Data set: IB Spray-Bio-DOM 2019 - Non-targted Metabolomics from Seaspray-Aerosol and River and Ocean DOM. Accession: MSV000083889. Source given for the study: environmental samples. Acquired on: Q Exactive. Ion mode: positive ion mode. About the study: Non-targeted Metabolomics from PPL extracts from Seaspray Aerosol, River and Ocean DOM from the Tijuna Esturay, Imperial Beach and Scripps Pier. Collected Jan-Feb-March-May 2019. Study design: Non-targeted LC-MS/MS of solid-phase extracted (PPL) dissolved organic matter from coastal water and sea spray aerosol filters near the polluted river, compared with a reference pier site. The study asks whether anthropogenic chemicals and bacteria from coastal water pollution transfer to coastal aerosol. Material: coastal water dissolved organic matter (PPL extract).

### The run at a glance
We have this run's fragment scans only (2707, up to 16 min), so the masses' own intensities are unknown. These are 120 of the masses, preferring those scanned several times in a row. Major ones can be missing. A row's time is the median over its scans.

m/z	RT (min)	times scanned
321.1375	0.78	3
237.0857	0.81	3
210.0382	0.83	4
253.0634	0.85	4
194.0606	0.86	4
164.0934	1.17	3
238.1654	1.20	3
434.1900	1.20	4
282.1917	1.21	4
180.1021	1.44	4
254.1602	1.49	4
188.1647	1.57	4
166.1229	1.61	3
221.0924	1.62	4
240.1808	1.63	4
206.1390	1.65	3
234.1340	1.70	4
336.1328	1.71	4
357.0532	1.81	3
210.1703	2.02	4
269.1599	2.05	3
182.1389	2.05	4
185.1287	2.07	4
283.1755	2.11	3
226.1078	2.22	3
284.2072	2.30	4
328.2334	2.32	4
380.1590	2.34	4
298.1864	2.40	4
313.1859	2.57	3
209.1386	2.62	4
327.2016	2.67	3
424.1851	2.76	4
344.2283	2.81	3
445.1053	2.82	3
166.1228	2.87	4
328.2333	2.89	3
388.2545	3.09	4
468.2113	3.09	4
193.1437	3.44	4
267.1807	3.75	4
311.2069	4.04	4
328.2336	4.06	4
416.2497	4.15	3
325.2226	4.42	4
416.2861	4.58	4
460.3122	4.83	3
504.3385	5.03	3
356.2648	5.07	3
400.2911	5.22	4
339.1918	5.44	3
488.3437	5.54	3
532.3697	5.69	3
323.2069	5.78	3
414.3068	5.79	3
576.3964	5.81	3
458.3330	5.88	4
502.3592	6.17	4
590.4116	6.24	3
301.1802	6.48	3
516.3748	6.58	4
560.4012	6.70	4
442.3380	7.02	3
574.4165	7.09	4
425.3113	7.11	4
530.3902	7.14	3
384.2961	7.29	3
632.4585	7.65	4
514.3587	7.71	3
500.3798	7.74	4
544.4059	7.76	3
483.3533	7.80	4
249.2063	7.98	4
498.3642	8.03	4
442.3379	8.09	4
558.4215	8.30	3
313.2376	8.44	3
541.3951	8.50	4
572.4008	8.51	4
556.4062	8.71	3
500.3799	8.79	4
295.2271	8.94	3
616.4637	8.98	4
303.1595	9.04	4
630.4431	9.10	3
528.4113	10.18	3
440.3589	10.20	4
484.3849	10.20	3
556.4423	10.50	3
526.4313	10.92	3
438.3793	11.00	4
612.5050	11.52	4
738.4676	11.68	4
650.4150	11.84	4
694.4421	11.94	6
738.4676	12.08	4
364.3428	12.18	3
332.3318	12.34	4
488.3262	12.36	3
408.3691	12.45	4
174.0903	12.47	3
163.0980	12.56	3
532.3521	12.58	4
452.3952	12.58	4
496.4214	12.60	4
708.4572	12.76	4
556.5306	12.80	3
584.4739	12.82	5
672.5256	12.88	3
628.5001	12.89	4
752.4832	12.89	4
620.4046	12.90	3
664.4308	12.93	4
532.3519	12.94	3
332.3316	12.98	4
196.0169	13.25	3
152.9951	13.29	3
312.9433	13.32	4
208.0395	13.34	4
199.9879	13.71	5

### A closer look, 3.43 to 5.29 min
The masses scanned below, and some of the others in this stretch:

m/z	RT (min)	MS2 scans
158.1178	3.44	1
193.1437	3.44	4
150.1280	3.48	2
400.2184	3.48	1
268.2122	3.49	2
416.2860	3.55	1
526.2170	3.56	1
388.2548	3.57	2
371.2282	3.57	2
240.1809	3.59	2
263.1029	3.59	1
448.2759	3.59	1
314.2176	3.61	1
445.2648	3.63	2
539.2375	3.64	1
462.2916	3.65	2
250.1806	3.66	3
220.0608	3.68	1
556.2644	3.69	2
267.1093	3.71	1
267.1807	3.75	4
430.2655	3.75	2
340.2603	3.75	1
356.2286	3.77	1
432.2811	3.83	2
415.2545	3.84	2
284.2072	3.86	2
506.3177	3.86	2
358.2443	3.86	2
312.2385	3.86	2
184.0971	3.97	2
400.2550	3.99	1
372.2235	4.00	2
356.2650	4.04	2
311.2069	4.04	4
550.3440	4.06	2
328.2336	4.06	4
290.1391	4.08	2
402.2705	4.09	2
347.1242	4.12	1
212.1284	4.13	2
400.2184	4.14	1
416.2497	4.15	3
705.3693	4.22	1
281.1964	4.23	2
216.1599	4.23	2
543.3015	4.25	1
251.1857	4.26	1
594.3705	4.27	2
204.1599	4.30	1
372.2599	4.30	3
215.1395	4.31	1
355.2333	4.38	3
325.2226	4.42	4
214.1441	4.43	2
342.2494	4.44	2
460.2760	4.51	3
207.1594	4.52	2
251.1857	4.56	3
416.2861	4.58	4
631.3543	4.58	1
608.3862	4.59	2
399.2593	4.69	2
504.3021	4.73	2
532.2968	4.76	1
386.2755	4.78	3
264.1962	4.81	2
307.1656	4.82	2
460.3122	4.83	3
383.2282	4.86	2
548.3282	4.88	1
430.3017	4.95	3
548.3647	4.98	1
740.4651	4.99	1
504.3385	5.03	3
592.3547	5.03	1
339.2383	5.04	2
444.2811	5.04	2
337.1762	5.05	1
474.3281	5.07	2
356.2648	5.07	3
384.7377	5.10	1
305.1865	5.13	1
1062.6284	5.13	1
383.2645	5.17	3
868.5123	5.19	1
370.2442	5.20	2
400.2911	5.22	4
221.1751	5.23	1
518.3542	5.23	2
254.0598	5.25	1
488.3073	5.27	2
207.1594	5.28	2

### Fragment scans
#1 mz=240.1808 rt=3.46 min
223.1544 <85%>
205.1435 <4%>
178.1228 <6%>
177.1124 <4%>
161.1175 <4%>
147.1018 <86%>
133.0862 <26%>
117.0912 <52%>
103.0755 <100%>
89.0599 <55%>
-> [M+NH4]+ of C10H22O5; best candidate, uncertain: Tetraglyme, COCCOCCOCCOCCOC. Confidence 0.64.
Structure candidates for C10H22O5 [M+NH4]+, most likely first: Tetraglyme, COCCOCCOCCOCCOC, p=64%; 2-[2-[2-(3-methoxypropoxy)ethoxy]ethoxy]ethanol, COCCCOCCOCCOCCO, p=5%; OCCCOCCCOCCOCCO (in silico), p=3%; none of these, p=28%
Peaks: 223.1544 C10H23O5+ loss of NH3; 177.1124 C8H17O4+; 161.1175 C8H17O3+; 147.1018 C7H15O3+; 117.0912 C6H13O2+; 103.0755 C5H11O2+; 89.0599 C4H9O2+

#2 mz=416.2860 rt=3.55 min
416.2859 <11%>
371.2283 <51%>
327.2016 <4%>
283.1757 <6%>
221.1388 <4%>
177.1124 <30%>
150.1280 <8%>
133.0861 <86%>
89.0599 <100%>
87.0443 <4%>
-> Ion C18H42NO9+, likely [M+NH4]+ of C18H38O9; structure open. Confidence 0.84.
Structure candidates for C18H38O9 [M+NH4]+, most likely first: 3,6,9,12,15,18,21,24-octaoxahexacosan-1-ol, CCOCCOCCOCCOCCOCCOCCOCCOCCO, p=41%; none of these, p=59%
Peaks: 416.2859 precursor; 371.2283 C16H35O9+ loss of C2H7N; 327.2016 C14H31O8+ loss of C4H11NO; 283.1757 C12H27O7+ loss of C6H15NO2; 221.1388 C10H21O5+; 177.1124 C8H17O4+; 150.1280 C10H16N+; 89.0599 C4H9O2+

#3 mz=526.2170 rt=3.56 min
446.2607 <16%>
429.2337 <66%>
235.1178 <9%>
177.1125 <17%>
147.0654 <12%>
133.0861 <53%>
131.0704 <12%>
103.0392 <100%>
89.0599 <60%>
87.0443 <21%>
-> Mass differences fit SO3 to 446.2607. Fragments with one fitting formula: 147.0654 C6H11O4+, 131.0704 C6H11O3+, 103.0392 C4H7O3+, 89.0599 C4H9O2+, 87.0443 C4H7O2+. Ranked ion formulas (unconfirmed): C18H40NO14S+ 0.18. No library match.

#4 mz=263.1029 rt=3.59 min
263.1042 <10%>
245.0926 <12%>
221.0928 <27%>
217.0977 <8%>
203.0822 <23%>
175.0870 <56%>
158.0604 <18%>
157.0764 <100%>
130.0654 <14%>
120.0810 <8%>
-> Ion C13H15N2O4+, likely [M+H]+ of C13H14N2O4; structure open. Confidence 0.98.
Structure candidates for C13H14N2O4 [M+H]+, most likely first: CC(=O)N1C(C(=O)O)CC2(O)c3ccccc3NC12, p=40%; 2-acetamido-3-(2-oxo-1,3-dihydroindol-3-yl)propanoic acid, CC(=O)NC(CC1C(=O)Nc2ccccc21)C(=O)O, p=16%; none of these, p=44%
Peaks: 263.1042 precursor; 245.0926 C13H13N2O3+ loss of H2O; 221.0928 C11H13N2O3+ loss of C2H2O; 217.0977 C12H13N2O2+ loss of CH2O2; 203.0822 C11H11N2O2+ loss of C2H4O2; 175.0870 C10H11N2O+ loss of C3H4O3; 158.0604 C10H8NO+ loss of C3H7NO3; 157.0764 C10H9N2+ loss of C3H6O4; 130.0654 C9H8N+ loss of C4H7NO4; 120.0810 C8H10N+ loss of C5H5NO4

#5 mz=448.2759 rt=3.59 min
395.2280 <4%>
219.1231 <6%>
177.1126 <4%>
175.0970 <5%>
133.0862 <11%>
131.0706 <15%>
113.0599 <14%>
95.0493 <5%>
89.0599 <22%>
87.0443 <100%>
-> Best ion formula, uncertain: C18H42NO11+. Confidence 0.66.
Peaks: 395.2280 C18H35O9+ loss of 2 H2O + NH3; 219.1231 C10H19O5+; 175.0970 C8H15O4+; 131.0706 C6H11O3+; 113.0599 C6H9O2+; 95.0493 C6H7O+; 89.0599 C4H9O2+; 87.0443 C4H7O2+

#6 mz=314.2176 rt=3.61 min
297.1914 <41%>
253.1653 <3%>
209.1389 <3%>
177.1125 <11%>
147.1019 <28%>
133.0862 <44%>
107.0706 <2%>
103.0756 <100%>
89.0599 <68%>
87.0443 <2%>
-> [M+NH4]+ of C13H28O7, probably hexaethylene glycol monomethyl ether, COCCOCCOCCOCCOCCOCCO. Confidence 0.80.
Structure candidates for C13H28O7 [M+NH4]+, most likely first: hexaethylene glycol monomethyl ether, COCCOCCOCCOCCOCCOCCO, p=80%; none of these, p=20%
Peaks: 297.1914 C13H29O7+ loss of NH3; 147.1019 C7H15O3+; 103.0756 C5H11O2+; 89.0599 C4H9O2+

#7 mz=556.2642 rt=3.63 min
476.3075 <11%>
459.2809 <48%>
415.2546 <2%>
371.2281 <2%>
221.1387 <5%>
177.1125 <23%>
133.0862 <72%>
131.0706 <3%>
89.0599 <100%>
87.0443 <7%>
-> [M+NH4]+ of C20H42O14S; best candidate, uncertain: O=S(=O)(O)OCCOCCOCCOCCOCCOCCOCCOCCOCCOCCO. Confidence 0.65. Likely class: Organic sulfuric acids and derivatives.
Structure candidates for C20H42O14S [M+NH4]+, most likely first: O=S(=O)(O)OCCOCCOCCOCCOCCOCCOCCOCCOCCOCCO, p=65%; none of these, p=35%
Peaks: 459.2809 C20H43O11+ loss of H3NO3S; 221.1387 C10H21O5+; 177.1125 C8H17O4+; 89.0599 C4H9O2+; 87.0443 C4H7O2+

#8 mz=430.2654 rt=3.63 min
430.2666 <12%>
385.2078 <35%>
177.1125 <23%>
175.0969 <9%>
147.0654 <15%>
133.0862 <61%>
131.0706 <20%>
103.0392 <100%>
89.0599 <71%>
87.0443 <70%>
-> [M+NH4]+ of C18H36O10; best candidate, uncertain: CCOC(=O)COCCOCCOCCOCCOCCOCCOCCO. Confidence 0.59.
Structure candidates for C18H36O10 [M+NH4]+, most likely first: CCOC(=O)COCCOCCOCCOCCOCCOCCOCCO, p=59%; COC(=O)CCOCCOCCOCCOCCOCCOCCOCCO, p=5%; none of these, p=36%
Peaks: 430.2666 precursor; 385.2078 C16H33O10+ loss of C2H7N; 177.1125 C8H17O4+; 175.0969 C8H15O4+; 147.0654 C6H11O4+; 131.0706 C6H11O3+; 103.0392 C4H7O3+; 89.0599 C4H9O2+; 87.0443 C4H7O2+

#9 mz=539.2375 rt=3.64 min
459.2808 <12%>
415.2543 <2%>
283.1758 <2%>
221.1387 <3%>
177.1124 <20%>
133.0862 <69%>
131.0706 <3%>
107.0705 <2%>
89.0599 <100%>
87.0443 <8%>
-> Elutes with scan 7, and together they fit one molecule, C20H42O14S, as [M+NH4]+ there and [M+H]+ here. [M+H]+ of C20H42O14S; best candidate, uncertain: O=S(=O)(O)OCCOCCOCCOCCOCCOCCOCCOCCOCCOCCO. Confidence 0.63.
Structure candidates for C20H42O14S [M+H]+, most likely first: O=S(=O)(O)OCCOCCOCCOCCOCCOCCOCCOCCOCCOCCO, p=63%; none of these, p=37%
Peaks: 459.2808 C20H43O11+ loss of SO3; 177.1124 C8H17O4+; 89.0599 C4H9O2+; 87.0443 C4H7O2+

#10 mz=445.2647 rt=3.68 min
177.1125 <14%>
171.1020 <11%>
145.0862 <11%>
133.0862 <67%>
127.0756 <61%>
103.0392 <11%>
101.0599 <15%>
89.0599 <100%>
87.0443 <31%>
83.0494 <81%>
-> Ion C19H41O11+, likely [M+H]+ of C19H40O11; structure open. Confidence 0.79.
Peaks: 177.1125 C8H17O4+; 171.1020 C9H15O3+; 145.0862 C7H13O3+; 127.0756 C7H11O2+; 103.0392 C4H7O3+; 101.0599 C5H9O2+; 89.0599 C4H9O2+; 87.0443 C4H7O2+; 83.0494 C5H7O+

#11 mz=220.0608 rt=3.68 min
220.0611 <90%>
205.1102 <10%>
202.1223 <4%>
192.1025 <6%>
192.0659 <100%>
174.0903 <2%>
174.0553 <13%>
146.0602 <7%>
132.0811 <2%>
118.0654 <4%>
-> Ion C11H10NO4+, likely [M+H]+ of C11H9NO4; structure open. Confidence 0.96. Likely class: Quinolines and derivatives.
Structure candidates for C11H9NO4 [M+H]+, most likely first: 4-hydroxy-8-methoxyquinoline-2-carboxylic acid, COc1cccc2c(O)cc(C(=O)O)nc12, p=42%; COc1cc(C(=O)O)nc2c(O)cccc12, p=4%; 7-Methoxy-4-oxo-1,4-dihydroquinoline-2-carboxylic acid, COc1ccc2c(=O)cc(C(=O)O)[nH]c2c1, p=4%; 6-Methoxykynurenic acid, COc1ccc2[nH]c(C(=O)O)cc(=O)c2c1, p=3%; none of these, p=47%
Peaks: 220.0611 precursor; 192.0659 C10H10NO3+ loss of CO; 174.0553 C10H8NO2+ loss of CH2O2; 146.0602 C9H8NO+ loss of C2H2O3

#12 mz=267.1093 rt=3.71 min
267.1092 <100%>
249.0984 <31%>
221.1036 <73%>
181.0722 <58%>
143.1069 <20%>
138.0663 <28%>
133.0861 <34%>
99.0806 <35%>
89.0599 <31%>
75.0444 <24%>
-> Ion formula C11H15N4O4+; adduct and structure open. Confidence 1.00.
Peaks: 267.1092 precursor; 249.0984 C11H13N4O3+ loss of H2O; 221.1036 C10H13N4O2+ loss of CH2O2; 181.0722 C7H9N4O2+ loss of C4H6O2; 143.1069 C8H15O2+ loss of C3N4O2; 138.0663 C6H8N3O+ loss of C5H7NO3; 99.0806 C6H11O+ loss of C5H4N4O3; 89.0599 C4H9O2+ loss of C7H6N4O2; 75.0444 C3H7O2+ loss of C8H8N4O2

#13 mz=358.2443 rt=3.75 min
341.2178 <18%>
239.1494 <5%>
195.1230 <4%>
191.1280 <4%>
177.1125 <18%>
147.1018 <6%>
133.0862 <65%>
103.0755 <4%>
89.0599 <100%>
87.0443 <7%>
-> Ion C15H36NO8+, likely [M+NH4]+ of C15H32O8; structure open. Confidence 1.00.
Peaks: 341.2178 C15H33O8+ loss of NH3; 239.1494 C10H23O6+ loss of C5H13NO2; 177.1125 C8H17O4+; 147.1018 C7H15O3+; 89.0599 C4H9O2+; 87.0443 C4H7O2+

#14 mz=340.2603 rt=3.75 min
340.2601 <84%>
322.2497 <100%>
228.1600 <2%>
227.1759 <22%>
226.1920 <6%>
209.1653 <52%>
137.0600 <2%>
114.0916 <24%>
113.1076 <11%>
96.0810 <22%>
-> Ion formula C18H34N3O3+; adduct and structure open. Confidence 0.99.
Peaks: 340.2601 precursor; 322.2497 C18H32N3O2+ loss of H2O; 227.1759 C12H23N2O2+ loss of C6H11NO; 226.1920 C12H24N3O+ loss of C6H10O2; 209.1653 C12H21N2O+ loss of C6H13NO2; 114.0916 C6H12NO+; 113.1076 C6H13N2+; 96.0810 C6H10N+

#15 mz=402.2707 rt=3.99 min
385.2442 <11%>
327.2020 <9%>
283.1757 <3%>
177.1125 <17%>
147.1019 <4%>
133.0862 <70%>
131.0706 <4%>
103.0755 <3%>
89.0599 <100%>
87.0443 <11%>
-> Ion C17H40NO9+, likely [M+NH4]+ of C17H36O9; structure open. Confidence 0.98.
Structure candidates for C17H36O9 [M+NH4]+, most likely first: COCCOCCOCCOCCOCCOCCOCCOCCO, p=23%; OCCOCCOCCOCCCOCCOCCOCCOCCO (in silico), p=6%; OCCOCCOCCCOCCOCCOCCOCCOCCO (in silico), p=3%; none of these, p=68%
Peaks: 385.2442 C17H37O9+ loss of NH3; 327.2020 C14H31O8+ loss of C3H9NO; 177.1125 C8H17O4+; 89.0599 C4H9O2+; 87.0443 C4H7O2+

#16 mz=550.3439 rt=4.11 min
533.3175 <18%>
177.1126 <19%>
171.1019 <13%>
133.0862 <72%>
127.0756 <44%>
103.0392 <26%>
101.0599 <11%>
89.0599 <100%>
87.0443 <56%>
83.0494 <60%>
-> Ion C23H52NO13+, likely [M+NH4]+ of C23H48O13; structure open. Confidence 0.90.
Structure candidates for C23H48O13 [M+NH4]+, most likely first: OCCOCCOCCOCCOCCOCC(O)COCCOCCOCCOCCOCCO (in silico), p=8%; OCCOCCOCCOCCOCCOCC(O)CC(O)COCCOCCOCCOCCO (in silico), p=6%; none of these, p=86%
Peaks: 533.3175 C23H49O13+ loss of NH3; 177.1126 C8H17O4+; 171.1019 C9H15O3+; 127.0756 C7H11O2+; 103.0392 C4H7O3+; 101.0599 C5H9O2+; 89.0599 C4H9O2+; 87.0443 C4H7O2+; 83.0494 C5H7O+

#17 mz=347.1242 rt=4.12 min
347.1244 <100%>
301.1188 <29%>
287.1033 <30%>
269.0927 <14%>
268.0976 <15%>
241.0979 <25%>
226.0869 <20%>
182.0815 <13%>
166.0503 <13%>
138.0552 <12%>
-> Ion C17H19N2O6+, likely [M+H]+ of C17H18N2O6; structure open. Confidence 0.81.
Peaks: 347.1244 precursor; 301.1188 C16H17N2O4+ loss of CH2O2; 287.1033 C15H15N2O4+ loss of C2H4O2; 269.0927 C15H13N2O3+ loss of C2H6O3; 268.0976 C16H14NO3+ loss of CH5NO3; 241.0979 C14H13N2O2+ loss of C3H6O4; 226.0869 C14H12NO2+ loss of C3H7NO4; 182.0815 C9H12NO3+ loss of C8H7NO3; 166.0503 C8H8NO3+ loss of C9H11NO3; 138.0552 C7H8NO2+

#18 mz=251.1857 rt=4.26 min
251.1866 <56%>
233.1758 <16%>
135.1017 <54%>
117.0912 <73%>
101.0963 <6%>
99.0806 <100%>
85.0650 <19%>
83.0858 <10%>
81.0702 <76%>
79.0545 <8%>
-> [M+H]+, C12H26O5, CCC(CO)(CO)COCC(CC)(CO)CO, 2,2'-(Oxydimethanediyl)bis(2-ethylpropane-1,3-diol) [level 2].
Peaks: 251.1866 precursor; 233.1758 C12H25O4+ loss of H2O; 135.1017 C6H15O3+ loss of C6H12O2; 117.0912 C6H13O2+ loss of C6H14O3; 101.0963 C6H13O+ loss of C6H14O4; 99.0806 C6H11O+; 85.0650 C5H9O+; 83.0858 C6H11+; 81.0702 C6H9+; 79.0545 C6H7+

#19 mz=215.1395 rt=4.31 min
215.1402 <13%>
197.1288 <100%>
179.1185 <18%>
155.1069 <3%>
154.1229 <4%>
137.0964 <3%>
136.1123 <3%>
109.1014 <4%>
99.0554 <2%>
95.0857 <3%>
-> Level 2: Dethiobiotin | C10H18N2O3 | [M+H]+ | CC1NC(=O)NC1CCCCCC(=O)O.
Peaks: 215.1402 precursor; 197.1288 C10H17N2O2+ loss of H2O; 179.1185 C10H15N2O+ loss of 2 H2O; 154.1229 C9H16NO+ loss of CH3NO2; 137.0964 C9H13O+ loss of CH6N2O2; 136.1123 C9H14N+ loss of CH5NO3; 109.1014 C8H13+ loss of C2H6N2O3; 99.0554 C4H7N2O+ loss of C6H12O2; 95.0857 C7H11+ loss of C3H8N2O3

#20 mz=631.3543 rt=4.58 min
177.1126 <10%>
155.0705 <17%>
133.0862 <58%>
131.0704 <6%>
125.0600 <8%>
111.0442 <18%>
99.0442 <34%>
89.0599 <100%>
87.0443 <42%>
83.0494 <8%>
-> Ion formula C28H55O15+; adduct and structure open. Confidence 0.93.
Peaks: 177.1126 C8H17O4+; 155.0705 C8H11O3+; 131.0704 C6H11O3+; 125.0600 C7H9O2+; 111.0442 C6H7O2+; 99.0442 C5H7O2+; 89.0599 C4H9O2+; 87.0443 C4H7O2+; 83.0494 C5H7O+

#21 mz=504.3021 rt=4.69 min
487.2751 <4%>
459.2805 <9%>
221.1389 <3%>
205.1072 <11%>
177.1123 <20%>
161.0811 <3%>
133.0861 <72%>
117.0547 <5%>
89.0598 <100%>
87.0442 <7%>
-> Ion C21H46NO12+, likely [M+NH4]+ of C21H42O12; structure open. Confidence 0.98.
Structure candidates for C21H42O12 [M+NH4]+, most likely first: O=C(O)CCOCCOCCOCCOCCOCCOCCOCCOCCOCCO, p=15%; COC(=O)COCCOCCOCCOCCOCCOCCOCCOCCOCCO, p=7%; none of these, p=78%
Peaks: 487.2751 C21H43O12+ loss of NH3; 459.2805 C20H43O11+ loss of CH3NO; 205.1072 C9H17O5+; 177.1123 C8H17O4+; 117.0547 C5H9O3+; 89.0598 C4H9O2+; 87.0442 C4H7O2+

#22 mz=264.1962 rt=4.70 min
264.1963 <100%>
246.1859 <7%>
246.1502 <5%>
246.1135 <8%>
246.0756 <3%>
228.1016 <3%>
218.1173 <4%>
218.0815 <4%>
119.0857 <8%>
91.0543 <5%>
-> Ion formula C16H26NO2+; adduct and structure open. Confidence 0.91.
Peaks: 264.1963 precursor; 246.1859 C16H24NO+ loss of H2O; 119.0857 C9H11+ loss of C7H15NO2; 91.0543 C7H7+ loss of C9H19NO2

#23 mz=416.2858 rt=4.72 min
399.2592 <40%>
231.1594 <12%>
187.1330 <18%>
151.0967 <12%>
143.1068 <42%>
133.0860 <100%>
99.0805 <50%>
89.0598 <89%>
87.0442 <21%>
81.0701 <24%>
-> Ion C18H42NO9+, likely [M+NH4]+ of C18H38O9; structure open. Confidence 0.99. Likely class: Organooxygen compounds.
Peaks: 399.2592 C18H39O9+ loss of NH3; 187.1330 C10H19O3+; 151.0967 C6H15O4+; 143.1068 C8H15O2+; 99.0805 C6H11O+; 89.0598 C4H9O2+; 87.0442 C4H7O2+; 81.0701 C6H9+

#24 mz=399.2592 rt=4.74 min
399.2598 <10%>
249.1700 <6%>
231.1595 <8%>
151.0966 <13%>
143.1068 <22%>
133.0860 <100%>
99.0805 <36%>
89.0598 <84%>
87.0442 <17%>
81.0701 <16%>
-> Ion formula C18H39O9+; adduct and structure open. Confidence 1.00.
Peaks: 399.2598 precursor; 249.1700 C12H25O5+ loss of C6H14O4; 151.0966 C6H15O4+; 143.1068 C8H15O2+; 99.0805 C6H11O+; 89.0598 C4H9O2+; 87.0442 C4H7O2+; 81.0701 C6H9+

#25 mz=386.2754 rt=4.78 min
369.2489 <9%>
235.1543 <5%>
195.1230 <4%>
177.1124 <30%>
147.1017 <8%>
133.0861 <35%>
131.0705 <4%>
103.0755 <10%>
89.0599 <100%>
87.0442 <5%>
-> Ion C17H40NO8+, likely [M+NH4]+ of C17H36O8; structure open. Confidence 0.95. Likely class: Organooxygen compounds.
Peaks: 369.2489 C17H37O8+ loss of NH3; 177.1124 C8H17O4+; 147.1017 C7H15O3+; 103.0755 C5H11O2+; 89.0599 C4H9O2+; 87.0442 C4H7O2+

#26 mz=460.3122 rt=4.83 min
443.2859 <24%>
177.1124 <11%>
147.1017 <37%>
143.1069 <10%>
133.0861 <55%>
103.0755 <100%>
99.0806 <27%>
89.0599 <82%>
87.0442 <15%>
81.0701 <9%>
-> Ion C20H46NO10+, likely [M+NH4]+ of C20H42O10; structure open. Confidence 0.95.
Peaks: 443.2859 C20H43O10+ loss of NH3; 177.1124 C8H17O4+; 147.1017 C7H15O3+; 143.1069 C8H15O2+; 103.0755 C5H11O2+; 99.0806 C6H11O+; 89.0599 C4H9O2+; 87.0442 C4H7O2+; 81.0701 C6H9+

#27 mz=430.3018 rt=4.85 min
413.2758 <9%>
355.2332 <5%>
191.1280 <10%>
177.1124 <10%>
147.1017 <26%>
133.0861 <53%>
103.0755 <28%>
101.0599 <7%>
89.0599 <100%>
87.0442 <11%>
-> Ion C19H44NO9+, likely [M+NH4]+ of C19H40O9; structure open. Confidence 0.98.
Peaks: 413.2758 C19H41O9+ loss of NH3; 355.2332 C16H35O8+ loss of C3H9NO; 191.1280 C9H19O4+; 177.1124 C8H17O4+; 147.1017 C7H15O3+; 103.0755 C5H11O2+; 101.0599 C5H9O2+; 89.0599 C4H9O2+; 87.0442 C4H7O2+

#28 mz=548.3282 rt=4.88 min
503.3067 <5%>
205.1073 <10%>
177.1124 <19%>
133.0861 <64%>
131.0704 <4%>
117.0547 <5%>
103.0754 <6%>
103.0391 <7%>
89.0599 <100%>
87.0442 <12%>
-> Ion C23H50NO13+, likely [M+NH4]+ of C23H46O13; structure open. Confidence 0.98. Likely class: Carboxylic acids and derivatives.
Structure candidates for C23H46O13 [M+NH4]+, most likely first: O=C(O)CCOCCOCCOCCOCCOCCOCCOCCOCCOCCOCCO, p=20%; COC(=O)COCCOCCOCCOCCOCCOCCOCCOCCOCCOCCO, p=12%; O=COCCOCCOCCOCCOCCOCCOCCOCCOCCOCCOCCO (in silico), p=11%; none of these, p=57%
Peaks: 503.3067 C22H47O12+ loss of CH3NO; 205.1073 C9H17O5+; 177.1124 C8H17O4+; 117.0547 C5H9O3+; 103.0754 C5H11O2+; 103.0391 C4H7O3+; 89.0599 C4H9O2+; 87.0442 C4H7O2+

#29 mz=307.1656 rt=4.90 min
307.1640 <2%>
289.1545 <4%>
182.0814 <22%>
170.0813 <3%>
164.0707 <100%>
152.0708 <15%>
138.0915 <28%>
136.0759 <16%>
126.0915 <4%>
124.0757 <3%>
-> Ion formula C16H23N2O4+; adduct and structure open. Confidence 0.99.
Peaks: 307.1640 precursor; 182.0814 C9H12NO3+ loss of C7H11NO; 164.0707 C9H10NO2+ loss of C7H13NO2; 152.0708 C8H10NO2+ loss of C8H13NO2; 138.0915 C8H12NO+ loss of C8H11NO3; 136.0759 C8H10NO+ loss of C8H13NO3

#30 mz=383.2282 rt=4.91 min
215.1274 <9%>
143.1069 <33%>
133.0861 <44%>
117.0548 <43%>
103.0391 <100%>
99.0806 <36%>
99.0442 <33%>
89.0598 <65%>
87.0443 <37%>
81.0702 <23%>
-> Ion C17H35O9+, likely [M+H]+ of C17H34O9; structure open. Confidence 0.88.
Peaks: 143.1069 C8H15O2+; 117.0548 C5H9O3+; 103.0391 C4H7O3+; 99.0806 C6H11O+; 99.0442 C5H7O2+; 89.0598 C4H9O2+; 87.0443 C4H7O2+; 81.0702 C6H9+

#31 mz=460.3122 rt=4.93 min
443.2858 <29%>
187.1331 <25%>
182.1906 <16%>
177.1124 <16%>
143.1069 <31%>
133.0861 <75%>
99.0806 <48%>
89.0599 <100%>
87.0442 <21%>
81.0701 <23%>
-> Ion C20H46NO10+, likely [M+NH4]+ of C20H42O10; structure open. Confidence 0.99. Likely class: Organooxygen compounds.
Peaks: 443.2858 C20H43O10+ loss of NH3; 187.1331 C10H19O3+; 182.1906 C12H24N+; 177.1124 C8H17O4+; 143.1069 C8H15O2+; 99.0806 C6H11O+; 89.0599 C4H9O2+; 87.0442 C4H7O2+; 81.0701 C6H9+

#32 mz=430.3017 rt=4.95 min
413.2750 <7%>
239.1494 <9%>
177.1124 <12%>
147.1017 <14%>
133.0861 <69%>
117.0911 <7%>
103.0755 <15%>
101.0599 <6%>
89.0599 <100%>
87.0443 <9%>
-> Ion C19H44NO9+, likely [M+NH4]+ of C19H40O9; structure open. Confidence 0.98.
Peaks: 413.2750 C19H41O9+ loss of NH3; 239.1494 C10H23O6+ loss of C9H21NO3; 177.1124 C8H17O4+; 147.1017 C7H15O3+; 117.0911 C6H13O2+; 103.0755 C5H11O2+; 101.0599 C5H9O2+; 89.0599 C4H9O2+; 87.0443 C4H7O2+

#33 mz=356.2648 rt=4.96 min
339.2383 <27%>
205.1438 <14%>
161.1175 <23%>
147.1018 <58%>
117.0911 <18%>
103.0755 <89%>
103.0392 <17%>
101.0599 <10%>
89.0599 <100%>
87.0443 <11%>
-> Ion C16H38NO7+, likely [M+NH4]+ of C16H34O7; structure open. Confidence 0.97.
Structure candidates for C16H34O7 [M+NH4]+, most likely first: OCCCOCCCOCCCOCCCOCCOCCO (in silico), p=7%; CC(O)COC(C)COC(C)COC(C)COCCOCCO, p=4%; none of these, p=89%
Peaks: 339.2383 C16H35O7+ loss of NH3; 161.1175 C8H17O3+; 147.1018 C7H15O3+; 117.0911 C6H13O2+; 103.0755 C5H11O2+; 103.0392 C4H7O3+; 101.0599 C5H9O2+; 89.0599 C4H9O2+; 87.0443 C4H7O2+

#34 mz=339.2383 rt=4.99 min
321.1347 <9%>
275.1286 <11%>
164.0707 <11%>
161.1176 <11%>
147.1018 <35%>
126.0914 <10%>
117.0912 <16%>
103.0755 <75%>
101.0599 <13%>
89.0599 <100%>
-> Appears at about the same time as scan 33, and the two masses fit one molecule, C16H34O7, as [M+NH4]+ there and [M+H]+ here. The ion is then C16H35O7+.
Peaks: 161.1176 C8H17O3+ loss of C8H18O4; 147.1018 C7H15O3+ loss of C9H20O4; 117.0912 C6H13O2+; 103.0755 C5H11O2+; 101.0599 C5H9O2+; 89.0599 C4H9O2+

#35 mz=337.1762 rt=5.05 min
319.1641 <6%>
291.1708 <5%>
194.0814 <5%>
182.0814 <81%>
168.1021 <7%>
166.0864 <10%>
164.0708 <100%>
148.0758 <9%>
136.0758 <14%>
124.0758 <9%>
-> Ion C17H25N2O5+, likely [M+H]+ of C17H24N2O5; structure open. Confidence 0.79.
Peaks: 291.1708 C16H23N2O3+ loss of CH2O2; 194.0814 C10H12NO3+ loss of C7H13NO2; 182.0814 C9H12NO3+ loss of C8H13NO2; 168.1021 C9H14NO2+ loss of C8H11NO3; 166.0864 C9H12NO2+ loss of C8H13NO3; 164.0708 C9H10NO2+ loss of C8H15NO3; 148.0758 C9H10NO+ loss of C8H15NO4; 136.0758 C8H10NO+; 124.0758 C7H10NO+

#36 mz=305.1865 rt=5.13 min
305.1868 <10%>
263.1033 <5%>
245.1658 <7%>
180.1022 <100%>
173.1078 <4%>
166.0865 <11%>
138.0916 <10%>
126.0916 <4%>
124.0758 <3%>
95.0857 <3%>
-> Ion formula C17H25N2O3+; adduct and structure open. Confidence 0.98.
Peaks: 305.1868 precursor; 245.1658 C15H21N2O+ loss of C2H4O2; 180.1022 C10H14NO2+ loss of C7H11NO; 173.1078 C11H13N2+ loss of C6H12O3; 166.0865 C9H12NO2+ loss of C8H13NO; 138.0916 C8H12NO+ loss of C9H13NO2

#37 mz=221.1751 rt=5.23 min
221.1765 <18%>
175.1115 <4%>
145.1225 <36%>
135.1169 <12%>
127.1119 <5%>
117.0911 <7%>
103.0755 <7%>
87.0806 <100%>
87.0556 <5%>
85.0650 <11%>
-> Ion C11H25O4+, likely [M+H]+ of C11H24O4; structure open. Confidence 0.98. Likely class: Organooxygen compounds.
Peaks: 221.1765 precursor; 145.1225 C8H17O2+ loss of C3H8O2; 135.1169 C10H15+; 127.1119 C8H15O+; 117.0911 C6H13O2+ loss of C5H12O2; 103.0755 C5H11O2+ loss of C6H14O2; 87.0806 C5H11O+ loss of C6H14O3; 85.0650 C5H9O+

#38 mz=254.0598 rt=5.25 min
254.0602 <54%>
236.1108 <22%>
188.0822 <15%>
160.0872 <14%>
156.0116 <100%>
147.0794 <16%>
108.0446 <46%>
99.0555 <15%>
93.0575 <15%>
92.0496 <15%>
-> Ion C10H12N3O3S+, likely [M+H]+ of C10H11N3O3S; structure open. Confidence 0.97.
Peaks: 254.0602 precursor; 188.0822 C10H10N3O+ loss of H2O2S; 160.0872 C9H10N3+ loss of CH2O3S; 156.0116 C6H6NO2S+ loss of C4H6N2O; 147.0794 C8H9N3+•; 108.0446 C6H6NO+ loss of C4H6N2O2S; 99.0555 C4H7N2O+ loss of C6H5NO2S; 93.0575 C6H7N+•; 92.0496 C6H6N+ loss of C4H6N2O3S

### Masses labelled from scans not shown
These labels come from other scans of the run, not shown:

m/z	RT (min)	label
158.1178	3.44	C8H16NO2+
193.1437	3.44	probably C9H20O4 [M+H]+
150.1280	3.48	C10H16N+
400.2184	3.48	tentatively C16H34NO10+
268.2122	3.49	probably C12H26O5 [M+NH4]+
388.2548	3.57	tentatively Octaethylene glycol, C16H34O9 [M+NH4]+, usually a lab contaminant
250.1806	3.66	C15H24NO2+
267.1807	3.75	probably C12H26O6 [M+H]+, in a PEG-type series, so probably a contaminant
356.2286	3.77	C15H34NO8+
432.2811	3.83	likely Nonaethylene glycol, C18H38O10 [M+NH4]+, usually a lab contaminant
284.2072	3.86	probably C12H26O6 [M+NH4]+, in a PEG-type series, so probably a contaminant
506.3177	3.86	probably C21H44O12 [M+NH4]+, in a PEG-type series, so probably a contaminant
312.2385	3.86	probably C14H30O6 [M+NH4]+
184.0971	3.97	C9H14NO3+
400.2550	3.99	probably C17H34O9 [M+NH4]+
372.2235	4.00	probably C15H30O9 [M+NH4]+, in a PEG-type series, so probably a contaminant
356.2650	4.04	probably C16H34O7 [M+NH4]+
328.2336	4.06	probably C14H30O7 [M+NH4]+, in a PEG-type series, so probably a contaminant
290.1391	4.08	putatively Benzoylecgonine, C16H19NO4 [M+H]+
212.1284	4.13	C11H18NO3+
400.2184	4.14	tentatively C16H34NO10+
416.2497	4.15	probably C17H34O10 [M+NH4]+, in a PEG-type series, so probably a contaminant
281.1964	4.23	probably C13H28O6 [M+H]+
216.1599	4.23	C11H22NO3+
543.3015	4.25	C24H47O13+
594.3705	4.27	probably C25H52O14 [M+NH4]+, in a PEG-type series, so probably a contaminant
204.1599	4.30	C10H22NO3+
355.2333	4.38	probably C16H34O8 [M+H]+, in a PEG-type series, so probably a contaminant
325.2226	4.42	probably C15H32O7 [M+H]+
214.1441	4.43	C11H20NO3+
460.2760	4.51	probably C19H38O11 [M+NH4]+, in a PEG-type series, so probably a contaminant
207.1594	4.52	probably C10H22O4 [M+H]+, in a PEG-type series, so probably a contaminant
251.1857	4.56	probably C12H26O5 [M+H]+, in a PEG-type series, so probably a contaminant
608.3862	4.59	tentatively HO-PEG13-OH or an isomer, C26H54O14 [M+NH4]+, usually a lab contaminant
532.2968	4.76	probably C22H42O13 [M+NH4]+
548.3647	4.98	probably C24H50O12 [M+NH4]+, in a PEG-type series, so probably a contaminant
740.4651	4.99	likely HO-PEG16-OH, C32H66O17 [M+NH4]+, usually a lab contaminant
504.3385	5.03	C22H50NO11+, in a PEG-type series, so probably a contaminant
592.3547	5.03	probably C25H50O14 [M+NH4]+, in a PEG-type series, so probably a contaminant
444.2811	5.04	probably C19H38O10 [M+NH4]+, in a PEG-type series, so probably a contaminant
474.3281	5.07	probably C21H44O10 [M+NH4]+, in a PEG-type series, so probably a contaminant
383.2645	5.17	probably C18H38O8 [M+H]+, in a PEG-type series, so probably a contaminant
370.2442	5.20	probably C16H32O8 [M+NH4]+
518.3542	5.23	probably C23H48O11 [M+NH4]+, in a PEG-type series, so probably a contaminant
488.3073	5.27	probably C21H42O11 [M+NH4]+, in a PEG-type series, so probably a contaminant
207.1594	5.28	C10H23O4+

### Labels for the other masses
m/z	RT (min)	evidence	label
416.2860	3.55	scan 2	probably C18H38O9 [M+NH4]+, in a PEG-type series, so probably a contaminant
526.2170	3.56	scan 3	not assigned
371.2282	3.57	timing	probably [M+H]+ of the molecule that gives 388.2548 (tentatively Octaethylene glycol), usually a lab contaminant
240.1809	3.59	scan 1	tentatively Tetraglyme, C10H22O5 [M+NH4]+, usually a lab contaminant
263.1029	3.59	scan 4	probably C13H14N2O4 [M+H]+
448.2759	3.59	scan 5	tentatively C18H42NO11+
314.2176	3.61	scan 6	likely hexaethylene glycol monomethyl ether, C13H28O7 [M+NH4]+, usually a lab contaminant
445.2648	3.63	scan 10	probably C19H40O11 [M+H]+, in a PEG-type series, so probably a contaminant
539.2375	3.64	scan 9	tentatively O=S(=O)(O)OCCOCCOCCOCCOCCOCCOCCOCCOCCOCCO, C20H42O14S [M+H]+, usually a lab contaminant
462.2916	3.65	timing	probably [M+NH4]+ of the molecule that gives 445.2648 (C19H40O11), in a PEG-type series, so probably a contaminant
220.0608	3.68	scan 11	probably C11H9NO4 [M+H]+
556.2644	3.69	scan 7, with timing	probably [M+NH4]+ of the molecule that gives 539.2375 (tentatively O=S(=O)(O)OCCOCCOCCOCCOCCOCCOCCOCCOCCOCCO), usually a lab contaminant
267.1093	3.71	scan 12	C11H15N4O4+
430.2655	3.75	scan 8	tentatively CCOC(=O)COCCOCCOCCOCCOCCOCCOCCO, C18H36O10 [M+NH4]+, usually a lab contaminant
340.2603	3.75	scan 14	C18H34N3O3+
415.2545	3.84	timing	probably [M+H]+ of the molecule that gives 432.2811 (likely Nonaethylene glycol), usually a lab contaminant
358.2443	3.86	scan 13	probably C15H32O8 [M+NH4]+, in a PEG-type series, so probably a contaminant
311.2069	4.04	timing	probably [M+H]+ of the molecule that gives 328.2336 (C14H30O7), in a PEG-type series, so probably a contaminant
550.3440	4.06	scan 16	probably C23H48O13 [M+NH4]+, in a PEG-type series, so probably a contaminant
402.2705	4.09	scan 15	probably C17H36O9 [M+NH4]+, in a PEG-type series, so probably a contaminant
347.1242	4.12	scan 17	probably C17H18N2O6 [M+H]+
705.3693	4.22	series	probably a PEG-type polymer or detergent, one of a series with steps of C2H4O
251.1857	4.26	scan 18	putatively 2,2'-(Oxydimethanediyl)bis(2-ethylpropane-1,3-diol), C12H26O5 [M+H]+, usually a lab contaminant
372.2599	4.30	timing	probably [M+NH4]+ of the molecule that gives 355.2333 (C16H34O8), in a PEG-type series, so probably a contaminant
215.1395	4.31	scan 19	putatively Dethiobiotin, C10H18N2O3 [M+H]+
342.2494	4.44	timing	probably [M+NH4]+ of the molecule that gives 325.2226 (C15H32O7)
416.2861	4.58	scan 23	probably C18H38O9 [M+NH4]+, in a PEG-type series, so probably a contaminant
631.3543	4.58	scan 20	C28H55O15+
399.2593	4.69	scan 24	C18H39O9+, in a PEG-type series, so probably a contaminant
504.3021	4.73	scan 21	probably C21H42O12 [M+NH4]+, in a PEG-type series, so probably a contaminant
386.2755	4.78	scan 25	probably C17H36O8 [M+NH4]+, in a PEG-type series, so probably a contaminant
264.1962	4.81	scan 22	C16H26NO2+
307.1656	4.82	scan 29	C16H23N2O4+
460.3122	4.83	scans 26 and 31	probably C20H42O10 [M+NH4]+, in a PEG-type series, so probably a contaminant
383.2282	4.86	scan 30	probably C17H34O9 [M+H]+
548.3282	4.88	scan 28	probably C23H46O13 [M+NH4]+, in a PEG-type series, so probably a contaminant
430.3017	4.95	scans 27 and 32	probably C19H40O9 [M+NH4]+, in a PEG-type series, so probably a contaminant
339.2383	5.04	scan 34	probably C16H34O7 [M+H]+, in a PEG-type series, so probably a contaminant
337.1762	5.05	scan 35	probably C17H24N2O5 [M+H]+
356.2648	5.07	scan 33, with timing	probably [M+NH4]+ of the molecule that gives 339.2383 (C16H34O7), in a PEG-type series, so probably a contaminant
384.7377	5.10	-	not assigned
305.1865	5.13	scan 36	C17H25N2O3+
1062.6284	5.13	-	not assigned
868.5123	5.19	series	probably a PEG-type polymer or detergent, one of a series with steps of C2H4O
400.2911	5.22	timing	probably [M+NH4]+ of the molecule that gives 383.2645 (C18H38O8), in a PEG-type series, so probably a contaminant
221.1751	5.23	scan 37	probably C11H24O4 [M+H]+
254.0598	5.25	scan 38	probably C10H11N3O3S [M+H]+

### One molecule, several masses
- At 3.57 min, 2 masses probably come from one molecule, tentatively Octaethylene glycol (C16H34O9), usually a lab contaminant: 388.2548 [M+NH4]+ and 371.2282 [M+H]+.
- At 3.63 min, 2 masses probably come from one molecule, C19H40O11, in a PEG-type series, so probably a contaminant: 445.2648 [M+H]+ and 462.2916 [M+NH4]+.
- At 3.64 min, 2 masses probably come from one molecule, tentatively O=S(=O)(O)OCCOCCOCCOCCOCCOCCOCCOCCOCCOCCO (C20H42O14S), usually a lab contaminant: 539.2375 [M+H]+ and 556.2644 [M+NH4]+.
- At 3.83 min, 2 masses probably come from one molecule, likely Nonaethylene glycol (C18H38O10), usually a lab contaminant: 432.2811 [M+NH4]+ and 415.2545 [M+H]+.
- At 4.06 min, 2 masses probably come from one molecule, C14H30O7, in a PEG-type series, so probably a contaminant: 328.2336 [M+NH4]+ and 311.2069 [M+H]+.
- At 4.38 min, 2 masses probably come from one molecule, C16H34O8, in a PEG-type series, so probably a contaminant: 355.2333 [M+H]+ and 372.2599 [M+NH4]+.
- At 4.42 min, 2 masses probably come from one molecule, C15H32O7: 325.2226 [M+H]+ and 342.2494 [M+NH4]+.
- At 5.04 min, 2 masses probably come from one molecule, C16H34O7, in a PEG-type series, so probably a contaminant: 339.2383 [M+H]+ and 356.2648 [M+NH4]+.
- At 5.17 min, 2 masses probably come from one molecule, C18H38O8, in a PEG-type series, so probably a contaminant: 383.2645 [M+H]+ and 400.2911 [M+NH4]+.